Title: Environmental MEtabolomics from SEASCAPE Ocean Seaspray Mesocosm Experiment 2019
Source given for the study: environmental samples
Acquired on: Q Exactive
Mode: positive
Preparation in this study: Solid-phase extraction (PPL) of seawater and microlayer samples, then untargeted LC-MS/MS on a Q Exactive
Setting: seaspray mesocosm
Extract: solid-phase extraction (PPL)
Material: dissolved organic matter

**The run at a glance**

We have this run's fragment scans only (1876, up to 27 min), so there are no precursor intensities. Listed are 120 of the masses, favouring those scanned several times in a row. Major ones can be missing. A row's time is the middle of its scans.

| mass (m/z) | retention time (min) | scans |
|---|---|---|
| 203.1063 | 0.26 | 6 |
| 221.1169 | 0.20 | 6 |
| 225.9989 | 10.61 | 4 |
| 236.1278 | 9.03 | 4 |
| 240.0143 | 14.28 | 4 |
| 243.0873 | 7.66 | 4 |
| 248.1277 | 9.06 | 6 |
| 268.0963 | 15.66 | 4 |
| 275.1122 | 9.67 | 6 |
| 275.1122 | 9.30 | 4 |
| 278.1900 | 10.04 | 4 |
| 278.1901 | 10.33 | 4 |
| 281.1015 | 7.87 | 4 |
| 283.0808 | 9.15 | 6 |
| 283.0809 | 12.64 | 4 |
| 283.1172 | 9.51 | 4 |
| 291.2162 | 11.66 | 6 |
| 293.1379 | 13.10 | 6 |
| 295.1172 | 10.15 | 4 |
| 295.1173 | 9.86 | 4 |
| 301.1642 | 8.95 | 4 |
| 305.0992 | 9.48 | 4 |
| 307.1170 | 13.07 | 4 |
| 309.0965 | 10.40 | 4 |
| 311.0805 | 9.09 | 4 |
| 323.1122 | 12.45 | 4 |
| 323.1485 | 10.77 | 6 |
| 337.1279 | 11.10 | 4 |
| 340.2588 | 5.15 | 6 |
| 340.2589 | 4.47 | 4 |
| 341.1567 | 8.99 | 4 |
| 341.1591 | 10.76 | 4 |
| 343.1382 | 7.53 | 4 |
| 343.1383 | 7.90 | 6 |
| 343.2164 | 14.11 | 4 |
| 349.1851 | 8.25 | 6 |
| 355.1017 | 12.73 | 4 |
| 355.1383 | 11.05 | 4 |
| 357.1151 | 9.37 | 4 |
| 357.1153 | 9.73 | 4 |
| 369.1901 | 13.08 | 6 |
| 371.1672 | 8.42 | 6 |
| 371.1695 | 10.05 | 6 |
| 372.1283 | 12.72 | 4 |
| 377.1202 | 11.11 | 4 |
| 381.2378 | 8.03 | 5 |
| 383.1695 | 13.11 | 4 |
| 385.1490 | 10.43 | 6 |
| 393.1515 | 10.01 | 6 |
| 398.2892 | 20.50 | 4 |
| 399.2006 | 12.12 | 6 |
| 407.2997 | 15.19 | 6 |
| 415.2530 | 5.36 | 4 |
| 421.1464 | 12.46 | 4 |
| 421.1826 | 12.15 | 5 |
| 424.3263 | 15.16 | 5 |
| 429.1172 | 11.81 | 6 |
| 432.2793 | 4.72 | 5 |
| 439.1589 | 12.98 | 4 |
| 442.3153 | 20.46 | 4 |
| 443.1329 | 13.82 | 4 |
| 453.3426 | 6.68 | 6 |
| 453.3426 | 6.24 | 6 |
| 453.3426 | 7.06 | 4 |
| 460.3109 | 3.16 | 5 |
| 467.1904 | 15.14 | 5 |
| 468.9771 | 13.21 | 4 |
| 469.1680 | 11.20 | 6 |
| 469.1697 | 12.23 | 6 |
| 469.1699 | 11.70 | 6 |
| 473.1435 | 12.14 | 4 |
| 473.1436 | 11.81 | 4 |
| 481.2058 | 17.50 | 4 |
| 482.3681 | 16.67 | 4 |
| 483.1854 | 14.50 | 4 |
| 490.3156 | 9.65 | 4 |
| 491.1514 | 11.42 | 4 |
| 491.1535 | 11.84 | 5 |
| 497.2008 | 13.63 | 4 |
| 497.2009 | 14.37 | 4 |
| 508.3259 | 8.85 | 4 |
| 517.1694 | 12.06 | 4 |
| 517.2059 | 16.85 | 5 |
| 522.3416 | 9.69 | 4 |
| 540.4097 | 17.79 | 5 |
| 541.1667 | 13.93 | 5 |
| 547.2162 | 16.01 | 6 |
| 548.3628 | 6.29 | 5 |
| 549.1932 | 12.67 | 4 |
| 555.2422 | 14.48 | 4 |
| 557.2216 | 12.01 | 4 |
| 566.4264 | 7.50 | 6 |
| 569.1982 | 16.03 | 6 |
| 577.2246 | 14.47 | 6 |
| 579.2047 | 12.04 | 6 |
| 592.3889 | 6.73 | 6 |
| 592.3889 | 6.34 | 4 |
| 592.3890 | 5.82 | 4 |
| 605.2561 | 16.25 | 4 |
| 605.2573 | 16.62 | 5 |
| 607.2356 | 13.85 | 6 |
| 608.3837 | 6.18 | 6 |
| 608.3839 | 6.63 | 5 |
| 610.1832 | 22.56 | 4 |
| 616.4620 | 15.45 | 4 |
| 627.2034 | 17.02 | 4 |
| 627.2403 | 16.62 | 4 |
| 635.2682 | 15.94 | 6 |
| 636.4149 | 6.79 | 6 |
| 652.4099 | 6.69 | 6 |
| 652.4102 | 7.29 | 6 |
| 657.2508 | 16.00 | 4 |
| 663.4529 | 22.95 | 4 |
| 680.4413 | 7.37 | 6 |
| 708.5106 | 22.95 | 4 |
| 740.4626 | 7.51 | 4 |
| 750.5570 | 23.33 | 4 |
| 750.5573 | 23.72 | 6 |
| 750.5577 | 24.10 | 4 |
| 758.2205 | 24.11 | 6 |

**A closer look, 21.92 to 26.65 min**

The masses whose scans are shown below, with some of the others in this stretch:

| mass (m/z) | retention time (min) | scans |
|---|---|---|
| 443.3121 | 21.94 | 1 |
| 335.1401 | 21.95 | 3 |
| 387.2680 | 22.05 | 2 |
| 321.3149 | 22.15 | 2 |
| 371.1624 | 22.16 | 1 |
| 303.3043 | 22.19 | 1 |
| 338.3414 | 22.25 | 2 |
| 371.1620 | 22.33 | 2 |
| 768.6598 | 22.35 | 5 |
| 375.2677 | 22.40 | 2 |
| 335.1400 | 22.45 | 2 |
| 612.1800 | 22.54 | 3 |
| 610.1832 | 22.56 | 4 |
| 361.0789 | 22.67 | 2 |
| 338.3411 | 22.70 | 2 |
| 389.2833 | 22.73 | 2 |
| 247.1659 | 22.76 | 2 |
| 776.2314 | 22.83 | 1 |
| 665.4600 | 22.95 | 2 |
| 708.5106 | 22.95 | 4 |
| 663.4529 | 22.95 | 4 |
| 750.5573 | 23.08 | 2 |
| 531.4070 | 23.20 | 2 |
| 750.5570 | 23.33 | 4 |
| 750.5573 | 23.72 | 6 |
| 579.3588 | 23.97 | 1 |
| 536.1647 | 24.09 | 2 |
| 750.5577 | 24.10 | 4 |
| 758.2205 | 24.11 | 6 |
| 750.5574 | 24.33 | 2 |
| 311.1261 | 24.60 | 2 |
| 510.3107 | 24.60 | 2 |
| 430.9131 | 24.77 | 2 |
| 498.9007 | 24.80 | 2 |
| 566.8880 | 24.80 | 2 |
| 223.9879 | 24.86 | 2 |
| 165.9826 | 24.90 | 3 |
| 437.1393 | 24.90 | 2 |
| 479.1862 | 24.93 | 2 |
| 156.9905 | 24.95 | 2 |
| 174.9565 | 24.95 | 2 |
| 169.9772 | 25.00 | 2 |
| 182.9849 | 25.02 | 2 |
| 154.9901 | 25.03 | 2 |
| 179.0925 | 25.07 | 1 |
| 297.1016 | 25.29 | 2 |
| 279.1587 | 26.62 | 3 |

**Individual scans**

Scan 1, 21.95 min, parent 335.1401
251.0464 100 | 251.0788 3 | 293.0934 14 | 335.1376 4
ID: Likely formula C18H23O4P ([M+H]+, ion C18H24O4P+). Estimated probability 0.98. Likely class: Organic phosphoric acids and derivatives.
Chance of each structure for C18H23O4P [M+H]+: bis(2-propan-2-ylphenyl) hydrogen phosphate, CC(C)c1ccccc1OP(=O)(O)Oc1ccccc1C(C)C: 0.06; bis(4-propan-2-ylphenyl) hydrogen phosphate, CC(C)c1ccc(OP(=O)(O)Oc2ccc(C(C)C)cc2)cc1: 0.06; bis(3-propan-2-ylphenyl) hydrogen phosphate, CC(C)c1cccc(OP(=O)(O)Oc2cccc(C(C)C)c2)c1: 0.06; something else: 0.82
Peaks: 335.1376 precursor; 293.0934 C15H18O4P+ (C3H6 lost); 251.0464 C12H12O4P+ (C6H12 lost)

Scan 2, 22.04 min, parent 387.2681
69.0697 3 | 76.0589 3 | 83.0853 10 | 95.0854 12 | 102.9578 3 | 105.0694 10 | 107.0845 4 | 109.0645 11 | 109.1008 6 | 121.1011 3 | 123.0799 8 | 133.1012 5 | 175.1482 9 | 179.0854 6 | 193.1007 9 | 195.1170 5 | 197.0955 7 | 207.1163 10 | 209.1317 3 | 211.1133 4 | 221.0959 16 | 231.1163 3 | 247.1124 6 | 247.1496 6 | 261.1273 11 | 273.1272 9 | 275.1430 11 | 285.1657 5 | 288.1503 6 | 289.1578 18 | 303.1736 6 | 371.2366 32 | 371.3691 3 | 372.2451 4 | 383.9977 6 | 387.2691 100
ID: Formula candidates: C28H35O+ 0.85. Under C28H35O+: fragments: 371.2366 C27H31O+, 303.1736 C22H23O+, 289.1578 C21H21O+, 275.1430 C20H19O+, 273.1272 C20H17O+, 261.1273 C19H17O+, 231.1163 C18H15+, 221.0959 C16H13O+, 209.1317 C16H17+, 207.1163 C16H15+, 197.0955 C14H13O+, 195.1170 C15H15+, 193.1007 C15H13+, 179.0854 C14H11+, 175.1482 C13H19+, 133.1012 C10H13+, 123.0799 C8H11O+, 121.1011 C9H13+, 109.1008 C8H13+, 109.0645 C7H9O+, 107.0845 C8H11+, 105.0694 C8H9+, 95.0854 C7H11+, 83.0853 C6H11+, 69.0697 C5H9+. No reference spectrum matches.

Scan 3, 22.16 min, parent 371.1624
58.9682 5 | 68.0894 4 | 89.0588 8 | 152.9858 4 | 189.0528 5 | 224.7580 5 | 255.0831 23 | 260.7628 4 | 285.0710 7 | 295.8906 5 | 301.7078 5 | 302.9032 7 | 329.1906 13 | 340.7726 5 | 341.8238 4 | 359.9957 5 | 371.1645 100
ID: Reads as siloxane background ion. A better scan would help confirm this. Estimated probability 0.93.

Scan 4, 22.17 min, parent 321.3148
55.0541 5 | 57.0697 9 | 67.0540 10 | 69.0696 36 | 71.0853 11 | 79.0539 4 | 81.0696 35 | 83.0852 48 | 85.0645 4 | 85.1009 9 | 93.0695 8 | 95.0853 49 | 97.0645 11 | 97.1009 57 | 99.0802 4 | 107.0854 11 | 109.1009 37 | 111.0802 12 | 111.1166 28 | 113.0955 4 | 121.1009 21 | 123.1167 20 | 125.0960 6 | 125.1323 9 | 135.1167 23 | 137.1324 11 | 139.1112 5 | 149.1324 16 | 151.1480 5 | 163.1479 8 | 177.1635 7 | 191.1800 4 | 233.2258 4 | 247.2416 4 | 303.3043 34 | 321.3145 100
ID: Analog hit: FA 18:1 | [M+H-H2O]+ | delta +56.0626 | +C4H8. Ion formula C22H41O+. Most simply C4H8 more (longer chain), position undetermined.
Peaks: 321.3145 precursor; 303.3043 C22H39+ (H2O lost); 247.2416 C18H31+ (C4H10O lost); 233.2258 C17H29+ (C5H12O lost); 191.1800 C14H23+; 177.1635 C13H21+; 163.1479 C12H19+; 151.1480 C11H19+; 149.1324 C11H17+; 139.1112 C9H15O+; 137.1324 C10H17+; 135.1167 C10H15+; 125.1323 C9H17+; 125.0960 C8H13O+; 123.1167 C9H15+; 121.1009 C9H13+; 113.0955 C7H13O+; 111.1166 C8H15+; 111.0802 C7H11O+; 109.1009 C8H13+; 107.0854 C8H11+; 99.0802 C6H11O+; 97.1009 C7H13+; 97.0645 C6H9O+; 95.0853 C7H11+; 93.0695 C7H9+; 85.1009 C6H13+; 85.0645 C5H9O+; 83.0852 C6H11+; 81.0696 C6H9+; 79.0539 C6H7+; 71.0853 C5H11+; 69.0696 C5H9+; 67.0540 C5H7+; 57.0697 C4H9+; 55.0541 C4H7+

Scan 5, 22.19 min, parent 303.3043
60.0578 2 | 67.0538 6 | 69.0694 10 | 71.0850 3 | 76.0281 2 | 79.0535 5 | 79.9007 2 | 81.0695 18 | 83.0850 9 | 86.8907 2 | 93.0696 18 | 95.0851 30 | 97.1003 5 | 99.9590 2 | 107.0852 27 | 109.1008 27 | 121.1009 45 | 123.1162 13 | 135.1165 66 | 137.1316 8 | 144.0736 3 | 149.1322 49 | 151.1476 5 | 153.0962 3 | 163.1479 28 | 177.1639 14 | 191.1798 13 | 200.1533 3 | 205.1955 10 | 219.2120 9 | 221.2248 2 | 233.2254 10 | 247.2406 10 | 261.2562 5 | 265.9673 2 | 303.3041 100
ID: The ion is C22H39+. Estimated probability 1.00.
Chance of each structure for C22H38 [M+H]+: CCC=CCC=CCC=CCC=CCCCCCCCCC (in silico): 0.11; something else: 0.89
Peaks: 303.3041 precursor; 261.2562 C19H33+ (C3H6 lost); 247.2406 C18H31+ (C4H8 lost); 233.2254 C17H29+ (C5H10 lost); 205.1955 C15H25+ (C7H14 lost); 191.1798 C14H23+; 177.1639 C13H21+; 163.1479 C12H19+; 151.1476 C11H19+; 149.1322 C11H17+; 137.1316 C10H17+; 135.1165 C10H15+; 123.1162 C9H15+; 121.1009 C9H13+; 109.1008 C8H13+; 107.0852 C8H11+; 97.1003 C7H13+; 95.0851 C7H11+; 93.0696 C7H9+; 83.0850 C6H11+; 81.0695 C6H9+; 79.0535 C6H7+; 71.0850 C5H11+; 69.0694 C5H9+; 67.0538 C5H7+

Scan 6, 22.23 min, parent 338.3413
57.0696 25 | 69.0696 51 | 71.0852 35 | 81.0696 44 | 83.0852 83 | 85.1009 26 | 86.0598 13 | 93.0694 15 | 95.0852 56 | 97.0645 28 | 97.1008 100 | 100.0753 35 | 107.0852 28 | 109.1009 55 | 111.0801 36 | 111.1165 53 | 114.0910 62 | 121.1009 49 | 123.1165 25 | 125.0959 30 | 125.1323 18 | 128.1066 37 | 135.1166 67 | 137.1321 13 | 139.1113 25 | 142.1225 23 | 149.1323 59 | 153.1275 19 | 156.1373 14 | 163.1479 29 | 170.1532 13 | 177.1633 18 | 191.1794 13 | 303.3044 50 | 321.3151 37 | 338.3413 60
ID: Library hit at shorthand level: FA 22:1 amide | C22H43NO | [M+H]+. The chain is known only by its carbons and double bonds.
Peaks: 338.3413 precursor; 321.3151 C22H41O+ (NH3 lost); 303.3044 C22H39+ (H2O + NH3 lost); 177.1633 C13H21+; 170.1532 C10H20NO+; 163.1479 C12H19+; 156.1373 C9H18NO+; 153.1275 C10H17O+; 149.1323 C11H17+; 142.1225 C8H16NO+; 139.1113 C9H15O+; 137.1321 C10H17+; 135.1166 C10H15+; 128.1066 C7H14NO+; 125.1323 C9H17+; 125.0959 C8H13O+; 123.1165 C9H15+; 121.1009 C9H13+; 114.0910 C6H12NO+; 111.1165 C8H15+; 111.0801 C7H11O+; 109.1009 C8H13+; 107.0852 C8H11+; 100.0753 C5H10NO+; 97.1008 C7H13+; 97.0645 C6H9O+; 95.0852 C7H11+; 93.0694 C7H9+; 86.0598 C4H8NO+; 85.1009 C6H13+; 83.0852 C6H11+; 81.0696 C6H9+; 71.0852 C5H11+; 69.0696 C5H9+; 57.0696 C4H9+

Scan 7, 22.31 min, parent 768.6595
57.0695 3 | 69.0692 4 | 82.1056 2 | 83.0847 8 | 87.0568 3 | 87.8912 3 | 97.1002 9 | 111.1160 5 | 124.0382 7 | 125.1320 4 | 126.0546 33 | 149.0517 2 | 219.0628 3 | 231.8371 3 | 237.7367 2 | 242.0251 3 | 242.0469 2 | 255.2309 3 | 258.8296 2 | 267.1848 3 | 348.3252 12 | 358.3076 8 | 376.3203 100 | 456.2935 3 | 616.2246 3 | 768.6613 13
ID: Best ion formula, uncertain: C48H86N3O4+. Estimated probability 0.57.
Peaks: 768.6613 precursor; 376.3203 C24H42NO2+; 348.3252 C23H42NO+; 126.0546 C6H8NO2+; 125.1320 C9H17+; 124.0382 C6H6NO2+; 111.1160 C8H15+; 97.1002 C7H13+; 83.0847 C6H11+; 69.0692 C5H9+

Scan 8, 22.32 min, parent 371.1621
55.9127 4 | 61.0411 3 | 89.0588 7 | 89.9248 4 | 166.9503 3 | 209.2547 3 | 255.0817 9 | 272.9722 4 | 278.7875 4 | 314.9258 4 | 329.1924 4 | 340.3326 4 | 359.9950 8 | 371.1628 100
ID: Reads as siloxane background ion. A better scan would help confirm this. Estimated probability 0.93.

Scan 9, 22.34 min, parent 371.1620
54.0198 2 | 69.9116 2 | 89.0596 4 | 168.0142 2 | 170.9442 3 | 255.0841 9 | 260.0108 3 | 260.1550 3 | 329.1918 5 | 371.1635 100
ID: Reads as siloxane background ion. A better scan would help confirm this. Estimated probability 0.93.

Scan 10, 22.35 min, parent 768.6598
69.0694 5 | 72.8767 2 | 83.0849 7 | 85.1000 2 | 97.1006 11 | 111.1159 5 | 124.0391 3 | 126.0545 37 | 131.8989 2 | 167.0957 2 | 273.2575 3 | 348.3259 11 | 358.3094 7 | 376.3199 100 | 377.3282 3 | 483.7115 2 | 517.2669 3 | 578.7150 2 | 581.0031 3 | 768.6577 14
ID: Best ion formula, uncertain: C48H86N3O4+. Estimated probability 0.57.
Peaks: 768.6577 precursor; 376.3199 C24H42NO2+; 358.3094 C24H40NO+; 348.3259 C23H42NO+; 126.0545 C6H8NO2+; 111.1159 C8H15+; 97.1006 C7H13+; 83.0849 C6H11+; 69.0694 C5H9+

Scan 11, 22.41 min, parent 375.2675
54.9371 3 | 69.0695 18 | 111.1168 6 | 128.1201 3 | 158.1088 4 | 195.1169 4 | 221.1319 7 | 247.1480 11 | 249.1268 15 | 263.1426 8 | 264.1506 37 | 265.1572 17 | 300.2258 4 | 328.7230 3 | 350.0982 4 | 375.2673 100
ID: Best ion formula, uncertain: C27H35O+. Estimated probability 0.58.
Chance of each structure for C27H34O [M+H]+: CC(C)CC=CC(C)C1CC=C2C3=C(C=CC21C)C1(C)CCC(=O)C=C1C=C3 (in silico): 0.15; something else: 0.85
Peaks: 375.2673 precursor; 265.1572 C19H21O+; 264.1506 C19H20O+•; 263.1426 C19H19O+; 249.1268 C18H17O+; 247.1480 C19H19+; 221.1319 C17H17+; 195.1169 C15H15+; 111.1168 C8H15+; 69.0695 C5H9+

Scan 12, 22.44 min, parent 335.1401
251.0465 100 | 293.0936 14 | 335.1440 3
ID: Best ion formula, uncertain: C18H24O4P+. Estimated probability 0.51.
Chance of each structure for C18H23O4P [M+H]+: CC(C)c1ccc(OP(=O)(O)Oc2cccc(C(C)C)c2)cc1: 0.20; bis(4-propan-2-ylphenyl) hydrogen phosphate, CC(C)c1ccc(OP(=O)(O)Oc2ccc(C(C)C)cc2)cc1: 0.03; something else: 0.77
Peaks: 293.0936 C15H18O4P+ (C3H6 lost); 251.0465 C12H12O4P+ (C6H12 lost)

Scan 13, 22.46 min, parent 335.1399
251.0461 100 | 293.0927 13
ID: Neutral losses: C3H6 to 293.0927. Formula candidates: C18H24O4P+ 0.26. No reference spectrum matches.

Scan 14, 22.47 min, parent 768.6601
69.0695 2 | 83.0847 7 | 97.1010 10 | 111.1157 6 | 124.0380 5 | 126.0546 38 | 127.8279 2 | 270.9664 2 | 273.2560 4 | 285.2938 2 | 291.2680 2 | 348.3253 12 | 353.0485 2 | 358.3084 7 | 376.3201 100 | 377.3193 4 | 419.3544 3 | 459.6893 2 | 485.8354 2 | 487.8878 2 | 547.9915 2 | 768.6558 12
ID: Best ion formula, uncertain: C48H86N3O4+. Estimated probability 0.57.
Peaks: 768.6558 precursor; 377.3193 C28H41+; 376.3201 C24H42NO2+; 348.3253 C23H42NO+; 126.0546 C6H8NO2+; 124.0380 C6H6NO2+; 111.1157 C8H15+; 97.1010 C7H13+; 83.0847 C6H11+

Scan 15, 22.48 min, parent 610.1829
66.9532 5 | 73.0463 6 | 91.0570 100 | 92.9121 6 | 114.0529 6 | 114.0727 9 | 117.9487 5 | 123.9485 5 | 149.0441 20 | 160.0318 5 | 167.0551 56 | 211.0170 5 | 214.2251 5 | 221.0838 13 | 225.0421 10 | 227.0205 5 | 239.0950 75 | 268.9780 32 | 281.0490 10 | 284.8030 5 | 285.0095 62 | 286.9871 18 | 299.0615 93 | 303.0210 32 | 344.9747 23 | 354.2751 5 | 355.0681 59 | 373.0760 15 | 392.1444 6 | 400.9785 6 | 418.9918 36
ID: Reads as siloxane background ion. Estimated probability 0.95.

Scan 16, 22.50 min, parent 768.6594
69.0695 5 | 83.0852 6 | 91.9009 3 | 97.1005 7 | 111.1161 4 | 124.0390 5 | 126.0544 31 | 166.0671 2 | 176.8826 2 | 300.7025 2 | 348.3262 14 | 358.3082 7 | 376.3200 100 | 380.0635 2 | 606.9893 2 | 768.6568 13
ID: Best ion formula, uncertain: C48H86N3O4+. Estimated probability 0.57.
Peaks: 768.6568 precursor; 376.3200 C24H42NO2+; 348.3262 C23H42NO+; 126.0544 C6H8NO2+; 124.0390 C6H6NO2+; 111.1161 C8H15+; 97.1005 C7H13+; 83.0852 C6H11+; 69.0695 C5H9+

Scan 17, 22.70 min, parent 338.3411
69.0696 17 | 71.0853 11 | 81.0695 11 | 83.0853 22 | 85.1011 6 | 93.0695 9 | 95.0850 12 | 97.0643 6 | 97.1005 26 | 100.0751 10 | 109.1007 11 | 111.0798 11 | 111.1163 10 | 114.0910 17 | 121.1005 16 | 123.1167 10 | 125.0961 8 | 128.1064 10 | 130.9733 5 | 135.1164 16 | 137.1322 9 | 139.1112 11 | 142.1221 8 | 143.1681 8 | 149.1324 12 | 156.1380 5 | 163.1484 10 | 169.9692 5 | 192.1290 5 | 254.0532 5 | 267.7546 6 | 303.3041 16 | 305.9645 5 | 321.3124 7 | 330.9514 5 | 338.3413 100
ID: Level 3: C22H43NO | [M+H]+ | FA 22:1 amide or isomer.
Peaks: 338.3413 precursor; 303.3041 C22H39+ (H2O + NH3 lost); 163.1484 C12H19+; 156.1380 C9H18NO+; 149.1324 C11H17+; 142.1221 C8H16NO+; 139.1112 C9H15O+; 137.1322 C10H17+; 135.1164 C10H15+; 128.1064 C7H14NO+; 125.0961 C8H13O+; 123.1167 C9H15+; 121.1005 C9H13+; 114.0910 C6H12NO+; 111.1163 C8H15+; 111.0798 C7H11O+; 109.1007 C8H13+; 100.0751 C5H10NO+; 97.1005 C7H13+; 97.0643 C6H9O+; 95.0850 C7H11+; 93.0695 C7H9+; 85.1011 C6H13+; 83.0853 C6H11+; 81.0695 C6H9+; 71.0853 C5H11+; 69.0696 C5H9+

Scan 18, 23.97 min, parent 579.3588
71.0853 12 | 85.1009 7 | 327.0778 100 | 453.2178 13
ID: Likely formula C36H51O4P ([M+H]+, ion C36H52O4P+). Estimated probability 0.96.
Chance of each structure for C36H51O4P [M+H]+: bis(4-nonylphenyl) phenyl phosphate, CCCCCCCCCc1ccc(OP(=O)(Oc2ccccc2)Oc2ccc(CCCCCCCCC)cc2)cc1: 0.05; bis(2-nonylphenyl) phenyl phosphate, CCCCCCCCCc1ccccc1OP(=O)(Oc1ccccc1)Oc1ccccc1CCCCCCCCC: 0.05; something else: 0.90
Peaks: 453.2178 C27H34O4P+; 327.0778 C18H16O4P+; 85.1009 C6H13+; 71.0853 C5H11+

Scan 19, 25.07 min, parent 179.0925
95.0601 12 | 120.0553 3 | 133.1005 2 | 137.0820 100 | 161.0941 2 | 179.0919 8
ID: The ion is C8H11N4O+. Estimated probability 1.00.
Peaks: 179.0919 precursor; 137.0820 C6H9N4+ (C2H2O lost); 95.0601 C5H7N2+ (C3H4N2O lost)

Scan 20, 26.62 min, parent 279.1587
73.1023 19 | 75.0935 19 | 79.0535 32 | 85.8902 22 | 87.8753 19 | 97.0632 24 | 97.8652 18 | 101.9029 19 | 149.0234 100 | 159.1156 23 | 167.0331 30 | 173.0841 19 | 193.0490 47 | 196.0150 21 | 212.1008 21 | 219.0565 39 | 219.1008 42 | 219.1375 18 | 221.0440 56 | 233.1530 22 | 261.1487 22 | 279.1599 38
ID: The ion is C16H23O4+. Estimated probability 1.00. Likely class: Benzene and substituted derivatives.
Chance of each structure for C16H22O4 [M+H]+: Octyl hydrogen phthalate, CCCCCCCCOC(=O)c1ccccc1C(=O)O: 0.15; Diisobutyl phthalate, CC(C)COC(=O)c1ccccc1C(=O)OCC(C)C: 0.05; MEHP, CCCCC(CC)COC(=O)c1ccccc1C(=O)O: 0.04; something else: 0.76
Peaks: 279.1599 precursor; 261.1487 C16H21O3+ (H2O lost); 233.1530 C15H21O2+ (CH2O2 lost); 219.1375 C14H19O2+ (C2H4O2 lost); 219.1008 C13H15O3+ (C3H8O lost); 193.0490 C10H9O4+ (C6H14 lost); 167.0331 C8H7O4+; 159.1156 C12H15+; 149.0234 C8H5O3+; 79.0535 C6H7+

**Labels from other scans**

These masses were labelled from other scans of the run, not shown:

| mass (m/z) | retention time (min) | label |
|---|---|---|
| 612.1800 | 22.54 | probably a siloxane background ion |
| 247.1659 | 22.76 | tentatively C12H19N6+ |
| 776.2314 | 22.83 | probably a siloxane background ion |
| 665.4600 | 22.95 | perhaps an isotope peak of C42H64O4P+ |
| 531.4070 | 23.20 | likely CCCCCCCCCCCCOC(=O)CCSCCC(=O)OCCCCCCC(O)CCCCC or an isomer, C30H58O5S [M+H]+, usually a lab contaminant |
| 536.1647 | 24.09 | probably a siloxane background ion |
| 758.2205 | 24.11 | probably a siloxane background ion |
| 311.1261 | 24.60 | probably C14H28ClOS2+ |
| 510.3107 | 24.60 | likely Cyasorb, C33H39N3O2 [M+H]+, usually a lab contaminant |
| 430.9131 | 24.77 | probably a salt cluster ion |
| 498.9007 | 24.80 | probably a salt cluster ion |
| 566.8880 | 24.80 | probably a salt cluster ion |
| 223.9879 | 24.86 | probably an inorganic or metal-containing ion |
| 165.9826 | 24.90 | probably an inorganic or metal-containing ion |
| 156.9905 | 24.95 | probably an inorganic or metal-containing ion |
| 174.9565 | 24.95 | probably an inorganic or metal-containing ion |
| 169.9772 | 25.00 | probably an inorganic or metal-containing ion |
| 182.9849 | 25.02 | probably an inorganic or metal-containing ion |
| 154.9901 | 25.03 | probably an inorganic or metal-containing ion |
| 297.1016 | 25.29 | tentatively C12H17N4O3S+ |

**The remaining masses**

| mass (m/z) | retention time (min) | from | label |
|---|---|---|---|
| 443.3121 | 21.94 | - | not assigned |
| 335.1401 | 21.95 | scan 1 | probably C18H23O4P [M+H]+ |
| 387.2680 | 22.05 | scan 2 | not assigned |
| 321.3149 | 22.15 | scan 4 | C22H41O+ |
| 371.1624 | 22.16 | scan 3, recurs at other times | probably a siloxane background ion (perhaps background, or a peak's tail) |
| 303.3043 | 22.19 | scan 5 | C22H39+ |
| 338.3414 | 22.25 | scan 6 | putatively FA 22:1 amide, C22H43NO [M+H]+, usually a lab contaminant |
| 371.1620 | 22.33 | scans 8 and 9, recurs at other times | probably a siloxane background ion (perhaps background, or a peak's tail) |
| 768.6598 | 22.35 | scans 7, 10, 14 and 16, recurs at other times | tentatively C48H86N3O4+ (perhaps background, or a peak's tail) |
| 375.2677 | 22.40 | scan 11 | tentatively C27H35O+ |
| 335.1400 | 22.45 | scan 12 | tentatively C18H24O4P+ |
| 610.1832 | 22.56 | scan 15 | probably a siloxane background ion |
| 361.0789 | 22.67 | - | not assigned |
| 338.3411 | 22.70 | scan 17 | tentatively FA 22:1 amide or an isomer, C22H43NO [M+H]+, usually a lab contaminant |
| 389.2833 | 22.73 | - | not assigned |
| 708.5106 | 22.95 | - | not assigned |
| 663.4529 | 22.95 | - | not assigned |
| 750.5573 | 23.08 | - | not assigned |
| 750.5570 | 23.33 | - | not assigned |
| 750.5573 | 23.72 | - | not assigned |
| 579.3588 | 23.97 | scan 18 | probably C36H51O4P [M+H]+ |
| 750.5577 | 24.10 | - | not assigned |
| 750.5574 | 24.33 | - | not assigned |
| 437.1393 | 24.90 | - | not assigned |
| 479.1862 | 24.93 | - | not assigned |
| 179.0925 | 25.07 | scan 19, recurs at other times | C8H11N4O+ (perhaps background, or a peak's tail) |
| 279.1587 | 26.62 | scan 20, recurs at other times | C16H23O4+ (perhaps background, or a peak's tail) |